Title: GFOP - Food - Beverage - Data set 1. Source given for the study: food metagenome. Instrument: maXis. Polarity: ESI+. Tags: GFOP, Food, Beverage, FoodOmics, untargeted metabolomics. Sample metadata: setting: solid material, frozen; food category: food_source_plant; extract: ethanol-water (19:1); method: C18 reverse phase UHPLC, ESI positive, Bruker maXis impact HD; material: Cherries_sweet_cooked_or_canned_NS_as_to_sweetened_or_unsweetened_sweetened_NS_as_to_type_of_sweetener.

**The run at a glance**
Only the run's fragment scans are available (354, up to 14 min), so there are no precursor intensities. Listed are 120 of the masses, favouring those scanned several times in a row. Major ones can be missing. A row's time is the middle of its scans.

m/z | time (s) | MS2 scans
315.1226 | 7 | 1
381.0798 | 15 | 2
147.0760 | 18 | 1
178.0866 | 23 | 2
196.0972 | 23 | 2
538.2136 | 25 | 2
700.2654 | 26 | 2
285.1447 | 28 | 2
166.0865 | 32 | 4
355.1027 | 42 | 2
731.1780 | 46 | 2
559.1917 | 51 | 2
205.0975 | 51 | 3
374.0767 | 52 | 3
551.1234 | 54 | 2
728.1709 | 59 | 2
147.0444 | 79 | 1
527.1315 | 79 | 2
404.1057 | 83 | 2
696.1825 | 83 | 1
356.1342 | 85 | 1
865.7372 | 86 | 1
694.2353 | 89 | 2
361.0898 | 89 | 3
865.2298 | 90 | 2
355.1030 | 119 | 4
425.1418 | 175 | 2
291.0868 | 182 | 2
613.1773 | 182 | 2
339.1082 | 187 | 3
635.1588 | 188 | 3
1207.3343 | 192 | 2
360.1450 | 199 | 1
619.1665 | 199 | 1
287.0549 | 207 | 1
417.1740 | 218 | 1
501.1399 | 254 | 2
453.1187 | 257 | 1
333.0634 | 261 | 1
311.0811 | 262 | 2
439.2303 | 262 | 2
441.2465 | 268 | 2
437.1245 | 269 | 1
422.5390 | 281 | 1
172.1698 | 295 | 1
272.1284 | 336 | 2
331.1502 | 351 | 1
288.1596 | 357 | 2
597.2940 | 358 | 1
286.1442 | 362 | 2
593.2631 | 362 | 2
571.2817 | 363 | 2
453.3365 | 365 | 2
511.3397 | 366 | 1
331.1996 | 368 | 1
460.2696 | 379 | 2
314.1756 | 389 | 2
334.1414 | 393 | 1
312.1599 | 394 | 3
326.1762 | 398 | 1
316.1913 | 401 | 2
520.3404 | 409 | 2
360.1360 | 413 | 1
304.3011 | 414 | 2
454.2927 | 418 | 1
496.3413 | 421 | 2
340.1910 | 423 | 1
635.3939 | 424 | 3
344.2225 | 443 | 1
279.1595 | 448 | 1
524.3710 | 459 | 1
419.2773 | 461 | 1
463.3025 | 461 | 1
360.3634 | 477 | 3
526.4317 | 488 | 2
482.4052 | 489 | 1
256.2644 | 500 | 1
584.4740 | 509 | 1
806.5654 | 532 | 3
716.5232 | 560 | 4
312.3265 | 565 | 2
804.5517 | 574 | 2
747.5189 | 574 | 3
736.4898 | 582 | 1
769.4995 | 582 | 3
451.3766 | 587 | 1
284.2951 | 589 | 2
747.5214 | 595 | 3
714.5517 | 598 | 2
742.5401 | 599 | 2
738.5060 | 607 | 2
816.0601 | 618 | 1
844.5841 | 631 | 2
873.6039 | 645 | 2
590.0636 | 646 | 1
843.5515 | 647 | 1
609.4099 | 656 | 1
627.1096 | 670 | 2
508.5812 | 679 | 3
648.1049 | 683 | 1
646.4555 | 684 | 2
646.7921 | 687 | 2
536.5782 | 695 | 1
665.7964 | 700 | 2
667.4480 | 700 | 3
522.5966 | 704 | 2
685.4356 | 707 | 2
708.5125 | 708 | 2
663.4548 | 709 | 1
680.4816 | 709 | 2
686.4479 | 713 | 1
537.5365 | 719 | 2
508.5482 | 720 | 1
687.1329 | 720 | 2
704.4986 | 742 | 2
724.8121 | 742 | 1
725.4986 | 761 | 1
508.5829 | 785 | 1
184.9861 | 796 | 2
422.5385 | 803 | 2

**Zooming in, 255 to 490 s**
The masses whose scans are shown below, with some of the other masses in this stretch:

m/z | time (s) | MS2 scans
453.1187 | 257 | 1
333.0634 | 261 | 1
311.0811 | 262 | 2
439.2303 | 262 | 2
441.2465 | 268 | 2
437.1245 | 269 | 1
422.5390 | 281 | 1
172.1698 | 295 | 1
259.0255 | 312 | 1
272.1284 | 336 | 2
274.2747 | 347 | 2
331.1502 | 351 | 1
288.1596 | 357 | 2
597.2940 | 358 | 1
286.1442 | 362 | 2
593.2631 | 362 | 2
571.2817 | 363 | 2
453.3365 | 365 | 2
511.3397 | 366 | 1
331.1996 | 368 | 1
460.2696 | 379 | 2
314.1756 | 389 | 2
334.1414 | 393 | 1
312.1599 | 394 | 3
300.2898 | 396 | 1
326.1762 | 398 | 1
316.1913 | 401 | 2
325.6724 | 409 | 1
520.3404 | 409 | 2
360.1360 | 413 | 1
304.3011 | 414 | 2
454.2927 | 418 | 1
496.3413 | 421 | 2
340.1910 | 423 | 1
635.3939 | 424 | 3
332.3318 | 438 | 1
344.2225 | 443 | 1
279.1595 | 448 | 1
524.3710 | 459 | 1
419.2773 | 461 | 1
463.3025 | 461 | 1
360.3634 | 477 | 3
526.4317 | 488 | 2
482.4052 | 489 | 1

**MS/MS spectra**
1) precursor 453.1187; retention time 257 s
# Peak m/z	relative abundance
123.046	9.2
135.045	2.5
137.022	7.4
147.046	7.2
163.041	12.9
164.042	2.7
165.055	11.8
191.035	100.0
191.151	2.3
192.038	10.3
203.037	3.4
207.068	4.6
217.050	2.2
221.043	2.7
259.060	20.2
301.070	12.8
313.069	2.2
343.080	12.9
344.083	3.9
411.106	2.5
C24H21O9+; most likely C24H20O9 as [M+H]+. No structure assigned. Estimated probability 0.82. Class: Flavonoids. This scan alone may not settle the call.
Ranked candidates for C24H20O9 [M+H]+: 0.46 O=C(C=Cc1ccc(O)c(O)c1)OC1Cc2c(O)cc(O)cc2OC1c1ccc(O)c(O)c1; 0.03 Cinchonain-Ib, O=C1CC(c2ccc(O)c(O)c2)c2c(cc(O)c3c2OC(c2ccc(O)c(O)c2)C(O)C3)O1; 0.51 none of these
Peak assignments: 165.055 C9H9O3+; 191.035 C10H7O4+; 259.060 C14H11O5+

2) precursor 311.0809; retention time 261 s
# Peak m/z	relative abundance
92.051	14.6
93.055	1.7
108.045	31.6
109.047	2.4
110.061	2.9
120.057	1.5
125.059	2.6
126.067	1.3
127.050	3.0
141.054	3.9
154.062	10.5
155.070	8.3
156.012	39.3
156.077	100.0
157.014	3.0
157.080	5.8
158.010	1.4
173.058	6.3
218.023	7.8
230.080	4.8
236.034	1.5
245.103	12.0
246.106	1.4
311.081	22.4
[M+H]+ of C12H14N4O4S, probably Sulfadimethoxine, COc1cc(NS(=O)(=O)c2ccc(N)cc2)nc(OC)n1. Estimated probability 0.79. Class: Benzene and substituted derivatives.
Ranked candidates for C12H14N4O4S [M+H]+: 0.79 Sulfadimethoxine, COc1cc(NS(=O)(=O)c2ccc(N)cc2)nc(OC)n1; 0.09 sulphamoprine, COc1cc(OC)nc(NS(=O)(=O)c2ccc(N)cc2)n1; 0.05 Sulfadoxine, COc1ncnc(NS(=O)(=O)c2ccc(N)cc2)c1OC; 0.07 none of these
Peak assignments: 92.051 C6H6N+ (*c1ccc(N)cc1); 108.045 C6H6NO+; 154.062 C6H8N3O2+ (*Nc1cc(OC)nc(OC)n1); 156.012 C6H6NO2S+ (*S(=O)(=O)c1ccc(N)cc1); 156.077 C6H10N3O2+ (*Nc1cc(OC)nc(OC)n1); 218.023 C6H8N3O4S+ (*S(=O)(=O)Nc1cc(OC)nc(OC)n1); 245.103 C12H13N4O2+; 311.081 C12H15N4O4S+ precursor

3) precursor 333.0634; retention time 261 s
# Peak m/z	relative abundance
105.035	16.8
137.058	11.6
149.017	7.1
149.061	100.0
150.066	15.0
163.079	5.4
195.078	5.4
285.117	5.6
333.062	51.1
Appears at about the same time as scan 2, and the two masses fit one molecule, C12H14N4O4S, as [M+H]+ there and [M+Na]+ here. [M+Na]+ of C12H14N4O4S, probably Sulfadimethoxine, COc1cc(NS(=O)(=O)c2ccc(N)cc2)nc(OC)n1. Estimated probability 0.74. Class: Benzene and substituted derivatives. Another ion of the same compound would help confirm this.
Peak assignments: 137.058 C6H10NaO2+; 149.017 C7H5N2S+; 149.061 C9H9O2+; 333.062 C12H14N4NaO4S+ precursor

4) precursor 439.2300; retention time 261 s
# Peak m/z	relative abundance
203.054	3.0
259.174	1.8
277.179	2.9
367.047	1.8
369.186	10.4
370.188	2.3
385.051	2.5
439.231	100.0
Ion formula probably C21H36NaO8+. This scan alone may not settle the call.

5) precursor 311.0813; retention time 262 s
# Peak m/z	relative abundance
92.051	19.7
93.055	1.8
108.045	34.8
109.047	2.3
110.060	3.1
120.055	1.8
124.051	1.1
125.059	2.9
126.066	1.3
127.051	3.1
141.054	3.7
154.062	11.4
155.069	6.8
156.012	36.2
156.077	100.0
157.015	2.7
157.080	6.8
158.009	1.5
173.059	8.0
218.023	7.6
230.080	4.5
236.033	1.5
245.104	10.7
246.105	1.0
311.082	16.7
[M+H]+ of C12H14N4O4S, probably Sulfadimethoxine, COc1cc(NS(=O)(=O)c2ccc(N)cc2)nc(OC)n1. Estimated probability 0.79. Class: Benzene and substituted derivatives.
Ranked candidates for C12H14N4O4S [M+H]+: 0.79 Sulfadimethoxine, COc1cc(NS(=O)(=O)c2ccc(N)cc2)nc(OC)n1; 0.09 sulphamoprine, COc1cc(OC)nc(NS(=O)(=O)c2ccc(N)cc2)n1; 0.05 Sulfadoxine, COc1ncnc(NS(=O)(=O)c2ccc(N)cc2)c1OC; 0.07 none of these
Peak assignments: 92.051 C6H6N+ (*c1ccc(N)cc1); 108.045 C6H6NO+; 154.062 C6H8N3O2+ (*Nc1cc(OC)nc(OC)n1); 156.012 C6H6NO2S+ (*S(=O)(=O)c1ccc(N)cc1); 156.077 C6H10N3O2+ (*Nc1cc(OC)nc(OC)n1); 218.023 C6H8N3O4S+ (*S(=O)(=O)Nc1cc(OC)nc(OC)n1); 245.104 C12H13N4O2+; 311.082 C12H15N4O4S+ precursor

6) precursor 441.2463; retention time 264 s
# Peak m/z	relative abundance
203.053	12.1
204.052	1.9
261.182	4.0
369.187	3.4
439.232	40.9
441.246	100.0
C21H38NaO8+; most likely C21H38O8 as [M+Na]+. No structure assigned.

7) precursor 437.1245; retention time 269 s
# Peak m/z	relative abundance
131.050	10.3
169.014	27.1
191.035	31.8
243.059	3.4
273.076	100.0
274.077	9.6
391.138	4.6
C24H21O8+; most likely C24H20O8 as [M+H]+. No structure assigned. Estimated probability 0.87. Class: Flavonoids. This scan alone may not settle the call.
Ranked candidates for C24H20O8 [M+H]+: 0.16 O=C(C=Cc1ccc(O)cc1)OC1Cc2c(O)cc(O)cc2OC1c1ccc(O)c(O)c1 (in silico); 0.84 none of these
Peak assignments: 131.050 C9H7O+; 169.014 C7H5O5+; 191.035 C10H7O4+; 273.076 C15H13O5+

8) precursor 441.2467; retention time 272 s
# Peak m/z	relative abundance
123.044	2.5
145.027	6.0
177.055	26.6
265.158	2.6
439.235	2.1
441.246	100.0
Ion formula probably C21H38NaO8+. This scan alone may not settle the call. Estimated probability 0.72.
Peak assignments: 123.044 C7H7O2+; 177.055 C10H9O3+; 441.246 C21H38NaO8+ precursor

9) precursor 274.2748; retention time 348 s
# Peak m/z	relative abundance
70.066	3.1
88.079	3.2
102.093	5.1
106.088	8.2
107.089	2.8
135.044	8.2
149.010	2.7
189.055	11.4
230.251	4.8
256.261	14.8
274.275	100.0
Ion formula C16H36NO2+; adduct and structure open. This scan alone may not settle the call.

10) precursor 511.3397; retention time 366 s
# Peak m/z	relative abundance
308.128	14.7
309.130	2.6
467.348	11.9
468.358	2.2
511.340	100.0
Ion formula C30H48NaO5+; adduct and structure open. This scan alone may not settle the call.

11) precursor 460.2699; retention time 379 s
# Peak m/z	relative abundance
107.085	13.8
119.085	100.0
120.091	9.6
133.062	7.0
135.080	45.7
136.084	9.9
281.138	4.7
C26H38NO6+; most likely C26H34O6 as [M+NH4]+. No structure assigned. This scan alone may not settle the call. Estimated probability 0.89.
Peak assignments: 107.085 C8H11+; 119.085 C9H11+; 135.080 C9H11O+; 281.138 C15H21O5+

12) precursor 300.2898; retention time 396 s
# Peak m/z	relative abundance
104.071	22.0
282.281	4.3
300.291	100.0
Ion formula C18H38NO2+; adduct and structure open. Estimated probability 1.00.
Peak assignments: 104.071 C4H10NO2+; 300.291 C18H38NO2+ precursor

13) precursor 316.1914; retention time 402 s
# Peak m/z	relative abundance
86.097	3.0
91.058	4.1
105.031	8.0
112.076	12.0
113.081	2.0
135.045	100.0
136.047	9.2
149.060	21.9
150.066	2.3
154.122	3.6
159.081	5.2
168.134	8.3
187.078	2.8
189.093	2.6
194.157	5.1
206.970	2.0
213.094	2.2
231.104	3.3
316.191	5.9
Ion formula probably C19H26NO3+. This spectrum alone may not be enough to confirm it. Estimated probability 0.60.
Ranked candidates for C19H25NO3 [M+H]+: 0.34 piperettine, O=C(CCCCC=Cc1ccc2c(c1)OCO2)N1CCCCC1; 0.66 none of these
Peak assignments: 112.076 C6H10NO+; 135.045 C8H7O2+; 149.060 C9H9O2+; 159.081 C11H11O+; 316.191 C19H26NO3+ precursor

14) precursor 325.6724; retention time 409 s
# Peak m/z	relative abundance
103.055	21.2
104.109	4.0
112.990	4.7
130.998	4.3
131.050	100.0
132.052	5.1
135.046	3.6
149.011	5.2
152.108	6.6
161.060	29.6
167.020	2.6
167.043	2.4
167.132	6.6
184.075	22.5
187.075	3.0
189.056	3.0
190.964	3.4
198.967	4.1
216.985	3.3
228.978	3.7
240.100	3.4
Fragments with one fitting formula: 103.055 C8H7+.

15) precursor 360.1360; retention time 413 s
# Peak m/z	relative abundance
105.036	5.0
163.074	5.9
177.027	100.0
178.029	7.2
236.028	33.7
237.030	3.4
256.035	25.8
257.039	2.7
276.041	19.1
[M+H]+ of C16H20F3N3OS, probably Penthiopyrad, CC(C)CC(C)c1sccc1NC(=O)c1cn(C)nc1C(F)(F)F. Estimated probability 0.83. Class: Azoles.
Ranked candidates for C16H20F3N3OS [M+H]+: 0.83 Penthiopyrad, CC(C)CC(C)c1sccc1NC(=O)c1cn(C)nc1C(F)(F)F; 0.17 none of these
Peak assignments: 163.074 C8H10F3+

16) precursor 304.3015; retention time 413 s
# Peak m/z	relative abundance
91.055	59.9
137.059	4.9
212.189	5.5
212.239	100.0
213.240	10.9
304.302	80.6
[M]+ of C21H38N; probably Benzododecinium, CCCCCCCCCCCC[N+](C)(C)Cc1ccccc1 or a near isomer. Estimated probability 0.86. Class: Benzene and substituted derivatives. This scan alone may not settle the call.
Peak assignments: 91.055 C7H7+; 212.239 C14H30N+; 304.302 C21H38N+ precursor

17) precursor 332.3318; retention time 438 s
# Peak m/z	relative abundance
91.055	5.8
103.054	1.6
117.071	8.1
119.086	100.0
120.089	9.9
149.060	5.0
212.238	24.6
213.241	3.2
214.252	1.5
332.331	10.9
[M]+ of C23H42N; probably dodecyl-[(4-ethylphenyl)methyl]-dimethylazanium, CCCCCCCCCCCC[N+](C)(C)Cc1ccc(CC)cc1 or a near isomer. Estimated probability 0.72. Class: Benzene and substituted derivatives.
Peak assignments: 91.055 C7H7+; 117.071 C9H9+; 119.086 C9H11+; 212.238 C14H30N+; 332.331 C23H42N+ precursor

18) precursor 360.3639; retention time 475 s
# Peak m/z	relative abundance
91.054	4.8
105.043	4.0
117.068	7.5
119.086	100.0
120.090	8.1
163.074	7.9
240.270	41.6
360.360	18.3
Tentatively (4-ethylphenyl)methyl-dimethyl-tetradecylazanium, CCCCCCCCCCCCCC[N+](C)(C)Cc1ccc(CC)cc1 or a related isomer (C25H46N, [M]+). Estimated probability 0.61. Class: Benzene and substituted derivatives.
Peak assignments: 91.054 C7H7+; 119.086 C9H11+; 240.270 C16H34N+; 360.360 C25H46N+ precursor

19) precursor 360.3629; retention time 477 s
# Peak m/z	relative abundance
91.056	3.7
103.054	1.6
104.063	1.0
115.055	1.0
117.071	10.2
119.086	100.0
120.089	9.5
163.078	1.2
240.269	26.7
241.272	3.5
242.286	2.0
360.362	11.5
Tentatively (4-ethylphenyl)methyl-dimethyl-tetradecylazanium, CCCCCCCCCCCCCC[N+](C)(C)Cc1ccc(CC)cc1 or a related isomer (C25H46N, [M]+). Estimated probability 0.61. Class: Benzene and substituted derivatives.
Peak assignments: 117.071 C9H9+; 119.086 C9H11+; 240.269 C16H34N+; 360.362 C25H46N+ precursor

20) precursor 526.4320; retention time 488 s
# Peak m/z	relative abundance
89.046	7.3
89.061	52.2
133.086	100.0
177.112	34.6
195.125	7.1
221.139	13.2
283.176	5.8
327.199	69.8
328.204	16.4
C27H60NO8+; most likely C27H56O8 as [M+NH4]+. No structure assigned. Estimated probability 0.86. Class: Organooxygen compounds. This scan alone may not settle the call.
Ranked candidates for C27H56O8 [M+NH4]+: 0.16 CCCCCCCCCCCCCOCCOCCOCCOCCOCCOCCOCCO; 0.05 CCCCCCCCCCCC(C)OCCOCCOCCOCCOCCOCCOCCO (in silico); 0.79 none of these
Peak assignments: 283.176 C12H27O7+

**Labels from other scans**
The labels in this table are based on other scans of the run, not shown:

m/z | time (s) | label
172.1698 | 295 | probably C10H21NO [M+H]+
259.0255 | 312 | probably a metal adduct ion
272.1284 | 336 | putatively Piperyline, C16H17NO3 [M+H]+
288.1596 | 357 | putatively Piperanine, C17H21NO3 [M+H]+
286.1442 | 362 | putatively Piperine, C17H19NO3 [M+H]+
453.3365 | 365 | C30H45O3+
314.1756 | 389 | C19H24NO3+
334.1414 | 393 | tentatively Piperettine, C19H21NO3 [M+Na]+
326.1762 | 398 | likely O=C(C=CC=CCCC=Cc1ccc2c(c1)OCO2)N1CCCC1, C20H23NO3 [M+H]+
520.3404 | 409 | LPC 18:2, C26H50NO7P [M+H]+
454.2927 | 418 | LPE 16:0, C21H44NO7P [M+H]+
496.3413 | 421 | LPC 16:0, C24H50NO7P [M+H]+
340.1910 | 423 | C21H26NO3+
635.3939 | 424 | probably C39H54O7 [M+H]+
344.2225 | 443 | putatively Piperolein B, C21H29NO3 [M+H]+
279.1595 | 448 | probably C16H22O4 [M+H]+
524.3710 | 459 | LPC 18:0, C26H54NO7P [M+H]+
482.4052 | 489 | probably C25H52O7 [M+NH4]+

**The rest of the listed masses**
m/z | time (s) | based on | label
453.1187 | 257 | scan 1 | probably C24H20O9 [M+H]+
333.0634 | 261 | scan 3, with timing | probably [M+Na]+ of the molecule that gives 311.0811 (likely Sulfadimethoxine), often an added standard
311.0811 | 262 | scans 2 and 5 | likely Sulfadimethoxine, C12H14N4O4S [M+H]+, often an added standard
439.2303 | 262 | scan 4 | tentatively C21H36NaO8+
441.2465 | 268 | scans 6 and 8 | probably C21H38O8 [M+Na]+
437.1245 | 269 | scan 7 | probably C24H20O8 [M+H]+
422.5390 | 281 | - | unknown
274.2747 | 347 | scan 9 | probably C16H36NO2+
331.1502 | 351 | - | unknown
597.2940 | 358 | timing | probably [2M+Na]+ of the molecule that gives 288.1596 (putatively Piperanine)
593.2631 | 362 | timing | probably [2M+Na]+ of the molecule that gives 286.1442 (putatively Piperine)
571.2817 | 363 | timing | probably [2M+H]+ of the molecule that gives 286.1442 (putatively Piperine)
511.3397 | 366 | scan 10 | probably C30H48NaO5+
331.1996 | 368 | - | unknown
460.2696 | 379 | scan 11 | probably C26H34O6 [M+NH4]+
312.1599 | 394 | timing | probably [M+H]+ of the molecule that gives 334.1414 (tentatively Piperettine)
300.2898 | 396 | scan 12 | C18H38NO2+
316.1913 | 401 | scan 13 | tentatively C19H26NO3+
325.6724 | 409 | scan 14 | unknown
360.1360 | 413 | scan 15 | likely Penthiopyrad, C16H20F3N3OS [M+H]+
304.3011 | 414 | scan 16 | likely Benzododecinium or an isomer, C21H38N [M]+, usually a lab contaminant
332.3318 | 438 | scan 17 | likely dodecyl-[(4-ethylphenyl)methyl]-dimethylazanium or an isomer, C23H42N [M]+, usually a lab contaminant
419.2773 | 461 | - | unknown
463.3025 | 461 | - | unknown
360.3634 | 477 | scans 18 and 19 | tentatively (4-ethylphenyl)methyl-dimethyl-tetradecylazanium or an isomer, C25H46N [M]+, usually a lab contaminant
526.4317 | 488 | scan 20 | probably C27H56O8 [M+NH4]+

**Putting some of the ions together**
- At 262 s, 2 masses probably come from one molecule, likely Sulfadimethoxine (C12H14N4O4S), often an added standard: 311.0811 [M+H]+ and 333.0634 [M+Na]+.
- At 357 s, 2 masses probably come from one molecule, putatively Piperanine (C17H21NO3): 288.1596 [M+H]+ and 597.2940 [2M+Na]+.
- At 362 s, 3 masses probably come from one molecule, putatively Piperine (C17H19NO3): 286.1442 [M+H]+, 571.2817 [2M+H]+ and 593.2631 [2M+Na]+.
- At 393 s, 2 masses probably come from one molecule, tentatively Piperettine (C19H21NO3): 334.1414 [M+Na]+ and 312.1599 [M+H]+.